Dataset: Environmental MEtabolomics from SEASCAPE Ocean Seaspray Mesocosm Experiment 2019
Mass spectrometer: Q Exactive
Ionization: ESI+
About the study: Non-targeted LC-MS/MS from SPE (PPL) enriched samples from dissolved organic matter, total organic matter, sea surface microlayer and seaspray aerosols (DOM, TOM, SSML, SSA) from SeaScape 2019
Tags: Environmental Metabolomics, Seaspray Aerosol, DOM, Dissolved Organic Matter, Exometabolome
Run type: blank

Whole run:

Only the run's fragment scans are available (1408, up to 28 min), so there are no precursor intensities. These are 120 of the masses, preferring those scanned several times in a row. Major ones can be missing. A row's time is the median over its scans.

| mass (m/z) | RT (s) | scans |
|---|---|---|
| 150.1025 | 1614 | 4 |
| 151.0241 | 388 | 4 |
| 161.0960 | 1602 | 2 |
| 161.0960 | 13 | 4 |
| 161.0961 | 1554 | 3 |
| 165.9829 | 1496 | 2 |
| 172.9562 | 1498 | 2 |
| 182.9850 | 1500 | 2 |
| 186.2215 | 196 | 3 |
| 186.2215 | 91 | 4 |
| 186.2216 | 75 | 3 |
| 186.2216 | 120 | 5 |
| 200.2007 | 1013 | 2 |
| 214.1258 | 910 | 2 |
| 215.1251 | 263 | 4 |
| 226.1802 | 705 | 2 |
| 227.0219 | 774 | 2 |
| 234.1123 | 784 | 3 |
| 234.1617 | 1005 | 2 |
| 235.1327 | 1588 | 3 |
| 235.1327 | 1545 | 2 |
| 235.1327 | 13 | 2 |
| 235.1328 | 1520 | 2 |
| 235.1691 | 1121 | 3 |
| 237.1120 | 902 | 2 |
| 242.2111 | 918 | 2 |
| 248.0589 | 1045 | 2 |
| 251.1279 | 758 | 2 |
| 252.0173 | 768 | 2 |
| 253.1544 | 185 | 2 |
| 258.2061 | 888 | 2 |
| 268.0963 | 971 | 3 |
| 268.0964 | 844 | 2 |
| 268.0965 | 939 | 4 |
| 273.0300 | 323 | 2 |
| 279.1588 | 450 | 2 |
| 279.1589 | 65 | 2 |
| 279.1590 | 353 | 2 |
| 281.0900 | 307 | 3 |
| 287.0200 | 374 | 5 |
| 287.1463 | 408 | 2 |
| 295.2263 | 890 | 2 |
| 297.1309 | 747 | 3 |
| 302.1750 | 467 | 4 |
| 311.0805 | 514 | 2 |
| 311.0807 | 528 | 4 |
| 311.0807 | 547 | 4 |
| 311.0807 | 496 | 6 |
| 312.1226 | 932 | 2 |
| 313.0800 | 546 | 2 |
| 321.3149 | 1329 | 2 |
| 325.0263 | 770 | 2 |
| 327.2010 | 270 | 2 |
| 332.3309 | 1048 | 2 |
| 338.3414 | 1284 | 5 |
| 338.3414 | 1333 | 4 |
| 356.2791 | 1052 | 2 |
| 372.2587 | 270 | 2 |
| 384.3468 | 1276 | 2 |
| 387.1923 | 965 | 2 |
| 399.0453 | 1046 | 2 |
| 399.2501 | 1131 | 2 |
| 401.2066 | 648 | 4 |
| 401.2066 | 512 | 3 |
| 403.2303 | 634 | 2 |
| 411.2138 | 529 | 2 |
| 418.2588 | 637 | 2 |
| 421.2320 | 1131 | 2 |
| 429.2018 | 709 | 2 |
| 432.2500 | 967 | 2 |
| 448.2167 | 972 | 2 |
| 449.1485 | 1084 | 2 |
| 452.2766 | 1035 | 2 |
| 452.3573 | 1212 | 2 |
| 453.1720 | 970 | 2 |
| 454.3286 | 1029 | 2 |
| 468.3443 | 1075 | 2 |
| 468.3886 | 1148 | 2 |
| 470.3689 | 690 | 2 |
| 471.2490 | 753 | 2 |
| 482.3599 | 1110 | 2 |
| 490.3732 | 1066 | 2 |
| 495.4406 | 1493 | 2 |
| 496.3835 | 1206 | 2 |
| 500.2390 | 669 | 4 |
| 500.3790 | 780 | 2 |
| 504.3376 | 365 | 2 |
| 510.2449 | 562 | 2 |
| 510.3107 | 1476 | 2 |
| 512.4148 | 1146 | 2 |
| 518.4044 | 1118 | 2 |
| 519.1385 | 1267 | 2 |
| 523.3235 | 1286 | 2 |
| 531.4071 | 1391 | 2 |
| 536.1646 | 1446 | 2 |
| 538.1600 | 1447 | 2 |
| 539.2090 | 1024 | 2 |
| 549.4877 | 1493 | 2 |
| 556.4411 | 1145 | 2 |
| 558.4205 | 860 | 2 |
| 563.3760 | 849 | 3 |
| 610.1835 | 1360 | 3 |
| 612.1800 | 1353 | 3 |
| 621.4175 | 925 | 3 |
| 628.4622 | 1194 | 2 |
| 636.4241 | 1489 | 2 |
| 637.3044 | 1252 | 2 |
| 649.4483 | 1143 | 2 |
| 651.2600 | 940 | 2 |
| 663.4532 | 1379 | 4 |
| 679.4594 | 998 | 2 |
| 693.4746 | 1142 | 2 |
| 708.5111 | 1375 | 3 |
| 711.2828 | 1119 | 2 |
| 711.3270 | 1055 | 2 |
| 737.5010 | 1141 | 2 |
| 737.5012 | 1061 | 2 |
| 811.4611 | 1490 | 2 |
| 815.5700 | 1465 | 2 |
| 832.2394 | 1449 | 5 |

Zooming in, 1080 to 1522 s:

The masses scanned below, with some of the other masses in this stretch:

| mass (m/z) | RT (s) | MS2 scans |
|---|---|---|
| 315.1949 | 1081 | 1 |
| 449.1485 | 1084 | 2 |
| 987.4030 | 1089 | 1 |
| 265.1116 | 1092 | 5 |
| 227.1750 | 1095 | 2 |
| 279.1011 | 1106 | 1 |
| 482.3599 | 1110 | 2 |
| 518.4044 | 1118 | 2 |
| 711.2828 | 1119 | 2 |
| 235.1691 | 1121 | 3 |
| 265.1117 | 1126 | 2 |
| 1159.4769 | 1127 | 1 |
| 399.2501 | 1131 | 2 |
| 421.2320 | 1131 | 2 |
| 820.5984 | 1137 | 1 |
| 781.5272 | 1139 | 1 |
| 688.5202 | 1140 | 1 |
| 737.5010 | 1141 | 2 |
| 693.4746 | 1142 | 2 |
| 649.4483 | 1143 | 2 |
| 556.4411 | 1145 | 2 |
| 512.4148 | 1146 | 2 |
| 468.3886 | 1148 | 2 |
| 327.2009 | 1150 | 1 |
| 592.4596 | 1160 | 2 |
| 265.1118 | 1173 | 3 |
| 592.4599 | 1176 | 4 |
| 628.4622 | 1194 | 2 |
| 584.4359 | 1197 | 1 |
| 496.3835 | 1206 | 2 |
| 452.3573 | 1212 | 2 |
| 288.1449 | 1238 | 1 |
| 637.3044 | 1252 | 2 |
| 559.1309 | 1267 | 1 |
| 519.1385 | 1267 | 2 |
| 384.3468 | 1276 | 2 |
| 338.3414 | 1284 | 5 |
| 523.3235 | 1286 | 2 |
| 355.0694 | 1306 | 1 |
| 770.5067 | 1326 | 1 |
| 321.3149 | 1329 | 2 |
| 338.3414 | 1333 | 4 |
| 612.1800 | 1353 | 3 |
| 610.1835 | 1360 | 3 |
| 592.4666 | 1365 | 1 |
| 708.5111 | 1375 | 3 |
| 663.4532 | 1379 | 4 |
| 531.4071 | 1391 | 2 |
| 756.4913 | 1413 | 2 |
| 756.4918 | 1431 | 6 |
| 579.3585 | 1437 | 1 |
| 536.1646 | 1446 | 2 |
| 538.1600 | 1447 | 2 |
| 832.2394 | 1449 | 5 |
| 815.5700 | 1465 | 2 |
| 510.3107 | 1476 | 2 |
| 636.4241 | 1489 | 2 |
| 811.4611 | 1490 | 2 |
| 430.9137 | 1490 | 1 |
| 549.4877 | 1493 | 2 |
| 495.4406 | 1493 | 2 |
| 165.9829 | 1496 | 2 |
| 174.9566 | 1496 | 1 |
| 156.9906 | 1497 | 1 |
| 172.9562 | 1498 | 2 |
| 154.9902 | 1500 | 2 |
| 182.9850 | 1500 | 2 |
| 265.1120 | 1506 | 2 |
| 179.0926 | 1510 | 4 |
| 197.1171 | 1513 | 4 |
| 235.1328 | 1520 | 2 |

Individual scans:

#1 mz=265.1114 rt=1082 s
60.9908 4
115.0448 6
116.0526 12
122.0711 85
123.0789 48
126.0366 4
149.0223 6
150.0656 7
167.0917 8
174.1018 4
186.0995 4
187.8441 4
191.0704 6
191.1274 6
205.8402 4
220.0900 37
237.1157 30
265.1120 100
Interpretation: Ion formula C12H17N4OS+; adduct and structure open. Estimated probability 0.93.
Peak formulas, by exact mass: 265.1120 = C12H17N4OS+ (precursor); 237.1157 = C11H17N4S+ (CO lost); 220.0900 = C11H14N3S+ (CH3NO lost); 174.1018 = C10H12N3+ (C2H5NOS lost); 167.0917 = C7H11N4O+ (C5H6S lost); 150.0656 = C7H8N3O+ (C5H9NS lost); 126.0366 = C6H8NS+ (C6H9N3O lost); 123.0789 = C6H9N3+•; 122.0711 = C6H8N3+ (C6H9NOS lost); 116.0526 = C5H10NS+ (C7H7N3O lost)

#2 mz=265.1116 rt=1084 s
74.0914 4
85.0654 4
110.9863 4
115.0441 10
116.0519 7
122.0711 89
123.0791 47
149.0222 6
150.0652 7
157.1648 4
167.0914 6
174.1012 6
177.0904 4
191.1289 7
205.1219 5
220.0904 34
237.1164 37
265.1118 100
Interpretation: Ion formula C12H17N4OS+; adduct and structure open. Estimated probability 0.93.
Peak formulas, by exact mass: 265.1118 = C12H17N4OS+ (precursor); 237.1164 = C11H17N4S+ (CO lost); 220.0904 = C11H14N3S+ (CH3NO lost); 191.1289 = C10H15N4+ (C2H2OS lost); 150.0652 = C7H8N3O+ (C5H9NS lost); 123.0791 = C6H9N3+•; 122.0711 = C6H8N3+ (C6H9NOS lost); 116.0519 = C5H10NS+ (C7H7N3O lost); 85.0654 = C5H9O+ (C7H8N4S lost)

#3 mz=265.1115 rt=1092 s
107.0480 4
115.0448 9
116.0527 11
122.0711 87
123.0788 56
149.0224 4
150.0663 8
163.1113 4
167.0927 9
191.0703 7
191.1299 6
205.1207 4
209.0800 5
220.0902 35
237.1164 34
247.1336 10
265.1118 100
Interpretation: Ion formula C12H17N4OS+; adduct and structure open. Estimated probability 0.93.
Peak formulas, by exact mass: 265.1118 = C12H17N4OS+ (precursor); 237.1164 = C11H17N4S+ (CO lost); 220.0902 = C11H14N3S+ (CH3NO lost); 167.0927 = C7H11N4O+ (C5H6S lost); 150.0663 = C7H8N3O+ (C5H9NS lost); 123.0788 = C6H9N3+•; 122.0711 = C6H8N3+ (C6H9NOS lost); 116.0527 = C5H10NS+ (C7H7N3O lost)

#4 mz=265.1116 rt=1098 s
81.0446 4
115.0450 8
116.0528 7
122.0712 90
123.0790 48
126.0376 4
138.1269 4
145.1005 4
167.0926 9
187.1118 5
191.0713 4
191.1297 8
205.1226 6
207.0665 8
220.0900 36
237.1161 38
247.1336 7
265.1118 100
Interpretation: Ion formula C12H17N4OS+; adduct and structure open. Estimated probability 0.93.
Peak formulas, by exact mass: 265.1118 = C12H17N4OS+ (precursor); 237.1161 = C11H17N4S+ (CO lost); 220.0900 = C11H14N3S+ (CH3NO lost); 191.1297 = C10H15N4+ (C2H2OS lost); 167.0926 = C7H11N4O+ (C5H6S lost); 138.1269 = C9H16N+ (C3HN3OS lost); 126.0376 = C6H8NS+ (C6H9N3O lost); 123.0790 = C6H9N3+•; 122.0712 = C6H8N3+ (C6H9NOS lost); 116.0528 = C5H10NS+ (C7H7N3O lost); 81.0446 = C4H5N2+ (C8H12N2OS lost)

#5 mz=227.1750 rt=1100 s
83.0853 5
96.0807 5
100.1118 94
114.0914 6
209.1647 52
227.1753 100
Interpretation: Ion formula C12H23N2O2+; adduct and structure open. Estimated probability 1.00.
Peak formulas, by exact mass: 227.1753 = C12H23N2O2+ (precursor); 209.1647 = C12H21N2O+ (H2O lost); 114.0914 = C6H12NO+ (C6H11NO lost); 100.1118 = C6H14N+ (C6H9NO2 lost); 96.0807 = C6H10N+ (C6H13NO2 lost); 83.0853 = C6H11+ (C6H12N2O2 lost)

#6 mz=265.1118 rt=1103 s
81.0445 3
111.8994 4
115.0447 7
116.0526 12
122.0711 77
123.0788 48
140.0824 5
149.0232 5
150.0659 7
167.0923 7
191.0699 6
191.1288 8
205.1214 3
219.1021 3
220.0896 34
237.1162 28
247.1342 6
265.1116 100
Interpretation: Ion formula C12H17N4OS+; adduct and structure open. Estimated probability 0.93.
Peak formulas, by exact mass: 265.1116 = C12H17N4OS+ (precursor); 237.1162 = C11H17N4S+ (CO lost); 220.0896 = C11H14N3S+ (CH3NO lost); 191.1288 = C10H15N4+ (C2H2OS lost); 167.0923 = C7H11N4O+ (C5H6S lost); 150.0659 = C7H8N3O+ (C5H9NS lost); 140.0824 = C6H10N3O+ (C6H7NS lost); 123.0788 = C6H9N3+•; 122.0711 = C6H8N3+ (C6H9NOS lost); 116.0526 = C5H10NS+ (C7H7N3O lost); 81.0445 = C4H5N2+ (C8H12N2OS lost)

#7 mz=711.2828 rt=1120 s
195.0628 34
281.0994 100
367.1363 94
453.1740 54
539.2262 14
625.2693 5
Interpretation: Ion formula C32H48NaO16+; adduct and structure open. Estimated probability 0.99.
Peak formulas, by exact mass: 625.2693 = C27H45O16+ (C5H3Na lost); 539.2262 = C30H35O9+; 367.1363 = C16H24NaO8+; 281.0994 = C12H18NaO6+; 195.0628 = C8H12NaO4+

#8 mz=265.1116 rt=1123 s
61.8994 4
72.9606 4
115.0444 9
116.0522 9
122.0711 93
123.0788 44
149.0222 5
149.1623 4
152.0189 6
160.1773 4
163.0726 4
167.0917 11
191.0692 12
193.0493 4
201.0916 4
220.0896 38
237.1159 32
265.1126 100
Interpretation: Ion formula C12H17N4OS+; adduct and structure open. Estimated probability 0.93.
Peak formulas, by exact mass: 265.1126 = C12H17N4OS+ (precursor); 237.1159 = C11H17N4S+ (CO lost); 220.0896 = C11H14N3S+ (CH3NO lost); 167.0917 = C7H11N4O+ (C5H6S lost); 123.0788 = C6H9N3+•; 122.0711 = C6H8N3+ (C6H9NOS lost); 116.0522 = C5H10NS+ (C7H7N3O lost)

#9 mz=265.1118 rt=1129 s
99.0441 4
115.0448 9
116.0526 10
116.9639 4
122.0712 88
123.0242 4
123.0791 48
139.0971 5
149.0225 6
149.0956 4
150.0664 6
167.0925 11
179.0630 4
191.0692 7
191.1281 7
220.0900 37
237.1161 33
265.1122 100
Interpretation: Ion formula C12H17N4OS+; adduct and structure open. Estimated probability 0.93.
Peak formulas, by exact mass: 265.1122 = C12H17N4OS+ (precursor); 237.1161 = C11H17N4S+ (CO lost); 220.0900 = C11H14N3S+ (CH3NO lost); 191.1281 = C10H15N4+ (C2H2OS lost); 179.0630 = C9H11N2S+ (C3H6N2O lost); 167.0925 = C7H11N4O+ (C5H6S lost); 150.0664 = C7H8N3O+ (C5H9NS lost); 149.0956 = C10H13O+ (C2H4N4S lost); 139.0971 = C6H11N4+ (C6H6OS lost); 123.0791 = C6H9N3+•; 122.0712 = C6H8N3+ (C6H9NOS lost); 116.0526 = C5H10NS+ (C7H7N3O lost)

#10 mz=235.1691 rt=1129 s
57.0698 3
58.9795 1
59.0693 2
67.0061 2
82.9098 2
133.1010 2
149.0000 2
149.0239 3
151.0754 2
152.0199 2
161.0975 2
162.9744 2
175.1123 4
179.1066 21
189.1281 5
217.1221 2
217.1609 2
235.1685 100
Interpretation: Ion formula C15H23O2+; adduct and structure open. Estimated probability 0.98.
Peak formulas, by exact mass: 235.1685 = C15H23O2+ (precursor); 189.1281 = C13H17O+ (C2H6O lost); 179.1066 = C11H15O2+ (C4H8 lost); 175.1123 = C12H15O+ (C3H8O lost); 151.0754 = C9H11O2+ (C6H12 lost); 133.1010 = C10H13+ (C5H10O2 lost); 57.0698 = C4H9+ (C11H14O2 lost)
Chance of each structure for C15H22O2 [M+H]+: 13% Petasol, C=C(C)C1CC2(C)C(=CC1=O)CCC(O)C2C; 87% not listed

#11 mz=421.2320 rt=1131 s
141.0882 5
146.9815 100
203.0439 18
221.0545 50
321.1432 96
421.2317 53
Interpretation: Likely formula C18H39O7P ([M+Na]+, ion C18H39NaO7P+). Estimated probability 1.00. Class: Organic phosphoric acids and derivatives.
Peak formulas, by exact mass: 421.2317 = C18H39NaO7P+ (precursor); 321.1432 = C12H27NaO6P+ (C6H12O lost); 221.0545 = C6H15NaO5P+; 203.0439 = C6H13NaO4P+; 146.9815 = C2H5NaO4P+; 141.0882 = C6H14NaO2+
Chance of each structure for C18H39O7P [M+Na]+: 17% Tri(butoxyethyl)phosphate, CCCCOCCOP(=O)(OCCOCCCC)OCCOCCCC; 83% not listed

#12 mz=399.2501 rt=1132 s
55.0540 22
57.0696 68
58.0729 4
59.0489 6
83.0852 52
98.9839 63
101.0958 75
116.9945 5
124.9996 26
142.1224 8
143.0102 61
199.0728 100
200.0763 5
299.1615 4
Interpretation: Elutes with scan 11, and together they fit one molecule, C18H39O7P, as [M+Na]+ there and [M+H]+ here. [M+H]+, C18H39O7P, C(CC)COCCOP(=O)(OCCOCCCC)OCCOCCCC, Tri(butoxyethyl)phosphate [level 2]. Class: Organic acids and derivatives > Organic phosphoric acids and derivatives.
Peak formulas, by exact mass: 299.1615 = C12H28O6P+ (C6H12O lost); 199.0728 = C6H16O5P+; 143.0102 = C2H8O5P+; 124.9996 = C2H6O4P+; 101.0958 = C6H13O+; 98.9839 = H4O4P+; 83.0852 = C6H11+; 59.0489 = C3H7O+; 57.0696 = C4H9+; 55.0540 = C4H7+

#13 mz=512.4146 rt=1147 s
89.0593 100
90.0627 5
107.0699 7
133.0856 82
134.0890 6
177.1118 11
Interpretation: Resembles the [M+NH4]+ spectrum of Polidocanol (CCCCCCCCCCCCOCCOCCOCCOCCOCCOCCOCCOCCOCCO, m/z 600.4681); the precursor differs by -C4H8O2. (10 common, 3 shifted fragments) Likely C26H54O8, observed as [M+NH4]+. The scaffold is a hypothesis.
Peak formulas, by exact mass: 177.1118 = C8H17O4+; 133.0856 = C6H13O3+; 107.0699 = C4H11O3+; 89.0593 = C4H9O2+

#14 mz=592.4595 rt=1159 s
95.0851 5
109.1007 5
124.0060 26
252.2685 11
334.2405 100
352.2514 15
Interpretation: Likely formula C32H65NO6S ([M+H]+, ion C32H66NO6S+). Estimated probability 0.93. Class: Fatty Acyls.
Peak formulas, by exact mass: 352.2514 = C17H38NO4S+; 334.2405 = C17H36NO3S+; 252.2685 = C17H34N+; 124.0060 = C2H6NO3S+; 109.1007 = C8H13+; 95.0851 = C7H11+
Chance of each structure for C32H65NO6S [M+H]+: 23% CC(C)CCCCCCCCCCCC(O)C(CS(=O)(=O)O)NC(=O)C(O)CCCCCCCCCCC(C)C; 3% CCCCCCCCCCCCCCC(O)C(CS(=O)(=O)O)NC(=O)C(O)CCCCCCCCCCCCC; 74% not listed

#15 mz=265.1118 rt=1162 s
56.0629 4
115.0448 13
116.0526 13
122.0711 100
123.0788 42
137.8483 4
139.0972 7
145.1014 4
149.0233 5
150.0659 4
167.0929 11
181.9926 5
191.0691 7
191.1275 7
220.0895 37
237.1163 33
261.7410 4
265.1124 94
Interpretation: Ion formula C12H17N4OS+; adduct and structure open. Estimated probability 0.93.
Peak formulas, by exact mass: 265.1124 = C12H17N4OS+ (precursor); 237.1163 = C11H17N4S+ (CO lost); 220.0895 = C11H14N3S+ (CH3NO lost); 167.0929 = C7H11N4O+ (C5H6S lost); 150.0659 = C7H8N3O+ (C5H9NS lost); 139.0972 = C6H11N4+ (C6H6OS lost); 123.0788 = C6H9N3+•; 122.0711 = C6H8N3+ (C6H9NOS lost); 116.0526 = C5H10NS+ (C7H7N3O lost)

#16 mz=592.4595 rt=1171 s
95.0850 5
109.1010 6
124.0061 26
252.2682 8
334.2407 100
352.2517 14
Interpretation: Likely formula C32H65NO6S ([M+H]+, ion C32H66NO6S+). Estimated probability 0.93. Class: Fatty Acyls.
Peak formulas, by exact mass: 352.2517 = C17H38NO4S+; 334.2407 = C17H36NO3S+; 252.2682 = C17H34N+; 124.0061 = C2H6NO3S+; 109.1010 = C8H13+; 95.0850 = C7H11+
Chance of each structure for C32H65NO6S [M+H]+: 23% CC(C)CCCCCCCCCCCC(O)C(CS(=O)(=O)O)NC(=O)C(O)CCCCCCCCCCC(C)C; 3% CCCCCCCCCCCCCCC(O)C(CS(=O)(=O)O)NC(=O)C(O)CCCCCCCCCCCCC; 74% not listed

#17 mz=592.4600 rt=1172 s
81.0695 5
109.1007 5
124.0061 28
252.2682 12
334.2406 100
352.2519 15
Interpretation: Likely formula C32H65NO6S ([M+H]+, ion C32H66NO6S+). Estimated probability 0.93. Class: Fatty Acyls.
Peak formulas, by exact mass: 352.2519 = C17H38NO4S+; 334.2406 = C17H36NO3S+; 252.2682 = C17H34N+; 124.0061 = C2H6NO3S+; 109.1007 = C8H13+; 81.0695 = C6H9+
Chance of each structure for C32H65NO6S [M+H]+: 23% CC(C)CCCCCCCCCCCC(O)C(CS(=O)(=O)O)NC(=O)C(O)CCCCCCCCCCC(C)C; 3% CCCCCCCCCCCCCCC(O)C(CS(=O)(=O)O)NC(=O)C(O)CCCCCCCCCCCCC; 74% not listed

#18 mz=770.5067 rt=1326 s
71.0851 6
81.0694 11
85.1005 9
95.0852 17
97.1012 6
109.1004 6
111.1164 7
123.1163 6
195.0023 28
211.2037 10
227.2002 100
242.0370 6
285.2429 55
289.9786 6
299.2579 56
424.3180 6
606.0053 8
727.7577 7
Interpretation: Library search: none. No confident formula. Low-mass fragments fit 123.1163 C9H15+, 111.1164 C8H15+, 97.1012 C7H13+, 95.0852 C7H11+, 85.1005 C6H13+, 81.0694 C6H9+, 71.0851 C5H11+.

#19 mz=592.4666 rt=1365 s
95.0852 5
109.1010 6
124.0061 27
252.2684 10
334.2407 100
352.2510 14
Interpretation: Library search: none. No confident formula. Low-mass fragments fit 109.1010 C8H13+, 95.0852 C7H11+.

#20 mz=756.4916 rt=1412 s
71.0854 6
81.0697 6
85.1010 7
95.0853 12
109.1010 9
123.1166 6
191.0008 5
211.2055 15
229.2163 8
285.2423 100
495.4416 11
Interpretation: The fragments point to sulfoquinovosyldiacylglycerol: SQDG 14:0_14:0, C37H70O12S, [M+NH4]+. The spectrum gives chain length, not branching or attachment site.
Peak formulas, by exact mass: 495.4416 = C31H59O4+; 285.2423 = C17H33O3+; 229.2163 = C14H29O2+; 211.2055 = C14H27O+; 191.0008 = C6H7O5S+; 123.1166 = C9H15+; 109.1010 = C8H13+; 95.0853 = C7H11+; 85.1010 = C6H13+; 81.0697 = C6H9+; 71.0854 = C5H11+

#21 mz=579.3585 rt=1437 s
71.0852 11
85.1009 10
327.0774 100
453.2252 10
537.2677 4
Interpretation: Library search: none. No confident formula. Low-mass fragments fit 85.1009 C6H13+, 71.0852 C5H11+.

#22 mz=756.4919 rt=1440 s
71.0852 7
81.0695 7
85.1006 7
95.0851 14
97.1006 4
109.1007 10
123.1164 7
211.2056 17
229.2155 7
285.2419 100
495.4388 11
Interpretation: SQDG 14:0_14:0, C37H70O12S, [M+NH4]+; sulfoquinovosyldiacylglycerol by its class-specific fragments.
Peak formulas, by exact mass: 495.4388 = C31H59O4+; 285.2419 = C17H33O3+; 229.2155 = C14H29O2+; 211.2056 = C14H27O+; 123.1164 = C9H15+; 109.1007 = C8H13+; 97.1006 = C7H13+; 95.0851 = C7H11+; 85.1006 = C6H13+; 81.0695 = C6H9+; 71.0852 = C5H11+

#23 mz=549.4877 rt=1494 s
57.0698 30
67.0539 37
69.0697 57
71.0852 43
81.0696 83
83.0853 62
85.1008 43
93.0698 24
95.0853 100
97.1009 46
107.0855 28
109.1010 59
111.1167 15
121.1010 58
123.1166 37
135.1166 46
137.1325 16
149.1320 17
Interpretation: Likely formula C35H66O5 ([M+H-H2O]+, ion C35H65O4+). Estimated probability 0.97. Class: Glycerolipids.
Peak formulas, by exact mass: 149.1320 = C11H17+; 137.1325 = C10H17+; 135.1166 = C10H15+; 123.1166 = C9H15+; 121.1010 = C9H13+; 111.1167 = C8H15+; 109.1010 = C8H13+; 107.0855 = C8H11+; 97.1009 = C7H13+; 95.0853 = C7H11+; 93.0698 = C7H9+; 85.1008 = C6H13+; 83.0853 = C6H11+; 81.0696 = C6H9+; 71.0852 = C5H11+; 69.0697 = C5H9+; 67.0539 = C5H7+; 57.0698 = C4H9+

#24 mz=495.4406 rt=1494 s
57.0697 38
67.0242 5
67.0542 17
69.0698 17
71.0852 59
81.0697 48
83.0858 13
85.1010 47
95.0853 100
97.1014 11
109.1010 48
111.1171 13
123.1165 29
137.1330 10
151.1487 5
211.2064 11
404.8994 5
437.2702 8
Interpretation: Likely formula C31H60O5 ([M+H-H2O]+, ion C31H59O4+). Estimated probability 0.99. Class: Glycerolipids.
Peak formulas, by exact mass: 151.1487 = C11H19+; 137.1330 = C10H17+; 123.1165 = C9H15+; 111.1171 = C8H15+; 109.1010 = C8H13+; 97.1014 = C7H13+; 95.0853 = C7H11+; 85.1010 = C6H13+; 83.0858 = C6H11+; 81.0697 = C6H9+; 71.0852 = C5H11+; 69.0698 = C5H9+; 67.0542 = C5H7+; 57.0697 = C4H9+

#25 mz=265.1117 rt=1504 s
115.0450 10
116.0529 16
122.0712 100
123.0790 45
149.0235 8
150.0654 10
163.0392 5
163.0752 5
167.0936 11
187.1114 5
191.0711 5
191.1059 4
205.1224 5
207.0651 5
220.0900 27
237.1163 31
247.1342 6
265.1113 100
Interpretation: Ion formula C12H17N4OS+; adduct and structure open. Estimated probability 0.93.
Peak formulas, by exact mass: 265.1113 = C12H17N4OS+ (precursor); 237.1163 = C11H17N4S+ (CO lost); 220.0900 = C11H14N3S+ (CH3NO lost); 150.0654 = C7H8N3O+ (C5H9NS lost); 123.0790 = C6H9N3+•; 122.0712 = C6H8N3+ (C6H9NOS lost); 116.0529 = C5H10NS+ (C7H7N3O lost)

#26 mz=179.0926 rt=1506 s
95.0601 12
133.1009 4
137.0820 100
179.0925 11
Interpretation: Ion formula C8H11N4O+; adduct and structure open. Estimated probability 1.00.
Peak formulas, by exact mass: 179.0925 = C8H11N4O+ (precursor); 137.0820 = C6H9N4+ (C2H2O lost); 95.0601 = C5H7N2+ (C3H4N2O lost)

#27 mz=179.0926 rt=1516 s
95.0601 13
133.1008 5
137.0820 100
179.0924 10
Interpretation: Ion formula C8H11N4O+; adduct and structure open. Estimated probability 1.00.
Peak formulas, by exact mass: 179.0924 = C8H11N4O+ (precursor); 137.0820 = C6H9N4+ (C2H2O lost); 95.0601 = C5H7N2+ (C3H4N2O lost)

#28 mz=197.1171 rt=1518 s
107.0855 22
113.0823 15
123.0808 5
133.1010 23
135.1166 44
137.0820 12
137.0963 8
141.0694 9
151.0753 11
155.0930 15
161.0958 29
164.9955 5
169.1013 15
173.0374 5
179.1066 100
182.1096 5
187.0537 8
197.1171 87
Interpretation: Tentative: Loliolide (C11H16O3, [M+H]+), CC1(C)CC(O)CC2(C)OC(=O)C=C12, or a close isomer. Belongs to Organoheterocyclic compounds / Benzofurans.
Peak formulas, by exact mass: 197.1171 = C11H17O3+ (precursor); 179.1066 = C11H15O2+ (H2O lost); 161.0958 = C11H13O+ (2 H2O lost); 151.0753 = C9H11O2+ (C2H6O lost); 137.0963 = C9H13O+ (C2H4O2 lost); 135.1166 = C10H15+ (CH2O3 lost); 133.1010 = C10H13+ (CH2O2 + H2O lost); 123.0808 = C8H11O+ (C3H6O2 lost); 107.0855 = C8H11+ (C3H6O3 lost)

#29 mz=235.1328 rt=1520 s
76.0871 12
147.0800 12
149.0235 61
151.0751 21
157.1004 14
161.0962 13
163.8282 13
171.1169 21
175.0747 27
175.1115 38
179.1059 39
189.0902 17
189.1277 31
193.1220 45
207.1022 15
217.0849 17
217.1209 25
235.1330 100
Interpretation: Ion formula C14H19O3+; adduct and structure open. Estimated probability 1.00.
Peak formulas, by exact mass: 235.1330 = C14H19O3+ (precursor); 207.1022 = C12H15O3+ (C2H4 lost); 193.1220 = C12H17O2+ (C2H2O lost); 189.1277 = C13H17O+ (CH2O2 lost); 189.0902 = C12H13O2+ (C2H6O lost); 179.1059 = C11H15O2+ (C3H4O lost); 175.1115 = C12H15O+ (C2H4O2 lost); 175.0747 = C11H11O2+ (C3H8O lost); 171.1169 = C13H15+ (CH2O2 + H2O lost); 161.0962 = C11H13O+ (C3H6O2 lost); 157.1004 = C12H13+ (C2H6O3 lost); 151.0751 = C9H11O2+ (C5H8O lost); 149.0235 = C8H5O3+ (C6H14 lost); 147.0800 = C10H11O+ (C4H8O2 lost)

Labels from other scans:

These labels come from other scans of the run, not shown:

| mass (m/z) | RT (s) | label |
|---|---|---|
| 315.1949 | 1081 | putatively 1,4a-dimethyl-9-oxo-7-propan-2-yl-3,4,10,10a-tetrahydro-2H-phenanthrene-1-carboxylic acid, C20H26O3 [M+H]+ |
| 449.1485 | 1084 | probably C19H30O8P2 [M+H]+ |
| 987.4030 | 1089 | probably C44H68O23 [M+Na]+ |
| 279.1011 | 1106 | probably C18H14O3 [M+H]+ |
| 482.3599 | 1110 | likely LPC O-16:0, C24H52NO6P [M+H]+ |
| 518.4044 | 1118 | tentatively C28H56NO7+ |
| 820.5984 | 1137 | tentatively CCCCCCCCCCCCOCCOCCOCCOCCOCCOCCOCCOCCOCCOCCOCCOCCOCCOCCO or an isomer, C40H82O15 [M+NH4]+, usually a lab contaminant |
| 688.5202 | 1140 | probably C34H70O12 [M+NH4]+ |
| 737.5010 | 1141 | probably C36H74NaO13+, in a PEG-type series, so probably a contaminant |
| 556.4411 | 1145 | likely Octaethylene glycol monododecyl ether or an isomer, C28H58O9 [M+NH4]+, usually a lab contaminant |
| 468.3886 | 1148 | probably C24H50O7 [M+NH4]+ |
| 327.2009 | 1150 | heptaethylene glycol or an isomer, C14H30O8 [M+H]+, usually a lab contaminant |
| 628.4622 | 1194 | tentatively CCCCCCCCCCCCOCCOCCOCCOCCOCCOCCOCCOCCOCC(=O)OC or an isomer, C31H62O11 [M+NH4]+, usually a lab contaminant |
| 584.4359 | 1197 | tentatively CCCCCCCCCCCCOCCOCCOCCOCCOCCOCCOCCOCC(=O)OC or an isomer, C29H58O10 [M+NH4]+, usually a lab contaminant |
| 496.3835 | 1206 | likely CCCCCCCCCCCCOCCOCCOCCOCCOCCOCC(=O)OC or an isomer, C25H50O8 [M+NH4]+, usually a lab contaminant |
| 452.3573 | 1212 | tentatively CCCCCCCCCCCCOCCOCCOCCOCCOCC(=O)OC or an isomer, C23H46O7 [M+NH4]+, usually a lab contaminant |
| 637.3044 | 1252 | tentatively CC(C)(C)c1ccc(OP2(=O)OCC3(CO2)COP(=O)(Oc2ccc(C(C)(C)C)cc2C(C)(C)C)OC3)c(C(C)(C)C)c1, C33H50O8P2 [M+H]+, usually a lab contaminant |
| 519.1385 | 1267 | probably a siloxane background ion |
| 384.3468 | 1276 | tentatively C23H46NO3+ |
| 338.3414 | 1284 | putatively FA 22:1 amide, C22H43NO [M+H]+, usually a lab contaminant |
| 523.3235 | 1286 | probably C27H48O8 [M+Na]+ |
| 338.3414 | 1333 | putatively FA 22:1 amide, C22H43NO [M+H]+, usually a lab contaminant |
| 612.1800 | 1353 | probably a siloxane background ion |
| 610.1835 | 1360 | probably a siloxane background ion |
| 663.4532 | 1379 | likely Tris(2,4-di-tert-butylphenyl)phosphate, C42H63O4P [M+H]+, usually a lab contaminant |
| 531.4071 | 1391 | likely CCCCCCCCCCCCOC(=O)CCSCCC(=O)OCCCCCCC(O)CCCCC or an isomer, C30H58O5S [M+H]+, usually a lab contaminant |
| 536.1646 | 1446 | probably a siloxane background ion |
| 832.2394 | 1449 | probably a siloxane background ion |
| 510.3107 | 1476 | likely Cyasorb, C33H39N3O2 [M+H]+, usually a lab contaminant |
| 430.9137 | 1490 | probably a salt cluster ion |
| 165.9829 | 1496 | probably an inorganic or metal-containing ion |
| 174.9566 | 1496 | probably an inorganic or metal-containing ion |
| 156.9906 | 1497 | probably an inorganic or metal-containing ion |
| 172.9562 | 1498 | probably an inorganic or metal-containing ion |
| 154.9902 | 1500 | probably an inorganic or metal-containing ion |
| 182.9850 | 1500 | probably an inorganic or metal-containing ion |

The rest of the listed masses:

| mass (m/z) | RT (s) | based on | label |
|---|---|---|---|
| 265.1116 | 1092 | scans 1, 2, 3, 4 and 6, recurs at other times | C12H17N4OS+ (perhaps background, or a peak's tail) |
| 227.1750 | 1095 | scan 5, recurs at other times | C12H23N2O2+ (perhaps background, or a peak's tail) |
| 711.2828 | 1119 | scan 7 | C32H48NaO16+ |
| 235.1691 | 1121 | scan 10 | C15H23O2+ |
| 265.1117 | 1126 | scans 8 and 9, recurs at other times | C12H17N4OS+ (perhaps background, or a peak's tail) |
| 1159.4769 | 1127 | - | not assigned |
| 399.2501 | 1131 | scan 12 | putatively Tri(butoxyethyl)phosphate, C18H39O7P [M+H]+, usually a lab contaminant |
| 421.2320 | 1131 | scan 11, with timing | probably [M+Na]+ of the molecule that gives 399.2501 (putatively Tri(butoxyethyl)phosphate), usually a lab contaminant |
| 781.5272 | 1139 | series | likely an ethoxylated polymer, in a series with steps of C2H4O |
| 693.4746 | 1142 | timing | probably [M+Na]+ of the molecule that gives 688.5202 (C34H70O12) |
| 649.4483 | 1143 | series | likely an ethoxylated polymer, in a series with steps of C2H4O |
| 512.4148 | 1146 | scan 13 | probably C26H54O8 [M+NH4]+ |
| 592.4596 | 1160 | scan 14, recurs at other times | probably C32H65NO6S [M+H]+ (perhaps background, or a peak's tail) |
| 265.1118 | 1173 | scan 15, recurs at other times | C12H17N4OS+ (perhaps background, or a peak's tail) |
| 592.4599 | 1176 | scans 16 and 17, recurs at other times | probably C32H65NO6S [M+H]+ (perhaps background, or a peak's tail) |
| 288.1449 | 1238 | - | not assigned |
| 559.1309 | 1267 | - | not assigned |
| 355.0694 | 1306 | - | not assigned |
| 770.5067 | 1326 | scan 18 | not assigned |
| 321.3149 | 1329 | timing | probably [M+H-NH3]+ of the molecule that gives 338.3414 (putatively FA 22:1 amide), usually a lab contaminant |
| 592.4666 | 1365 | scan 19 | not assigned |
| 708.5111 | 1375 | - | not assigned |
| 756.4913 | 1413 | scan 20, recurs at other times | SQDG 14:0_14:0, C37H70O12S [M+NH4]+ (perhaps background, or a peak's tail) |
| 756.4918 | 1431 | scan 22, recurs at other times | SQDG 14:0_14:0, C37H70O12S [M+NH4]+ (perhaps background, or a peak's tail) |
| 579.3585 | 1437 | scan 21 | not assigned |
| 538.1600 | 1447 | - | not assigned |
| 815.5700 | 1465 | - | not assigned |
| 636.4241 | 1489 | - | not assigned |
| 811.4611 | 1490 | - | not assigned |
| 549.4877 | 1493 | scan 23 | probably C35H66O5 [M+H-H2O]+ |
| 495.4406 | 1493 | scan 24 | probably C31H60O5 [M+H-H2O]+ |
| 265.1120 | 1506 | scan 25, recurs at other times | C12H17N4OS+ (perhaps background, or a peak's tail) |
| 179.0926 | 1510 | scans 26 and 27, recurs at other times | C8H11N4O+ (perhaps background, or a peak's tail) |
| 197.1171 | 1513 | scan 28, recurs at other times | tentatively Loliolide or an isomer, C11H16O3 [M+H]+ (perhaps background, or a peak's tail) |
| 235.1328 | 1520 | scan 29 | C14H19O3+ |

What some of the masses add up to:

- At 1131 s, 2 masses probably come from one molecule, putatively Tri(butoxyethyl)phosphate (C18H39O7P), usually a lab contaminant: 399.2501 [M+H]+ and 421.2320 [M+Na]+.
- At 1140 s, 2 masses probably come from one molecule, C34H70O12: 688.5202 [M+NH4]+ and 693.4746 [M+Na]+.
- At 1333 s, 2 masses probably come from one molecule, putatively FA 22:1 amide (C22H43NO), usually a lab contaminant: 338.3414 [M+H]+ and 321.3149 [M+H-NH3]+.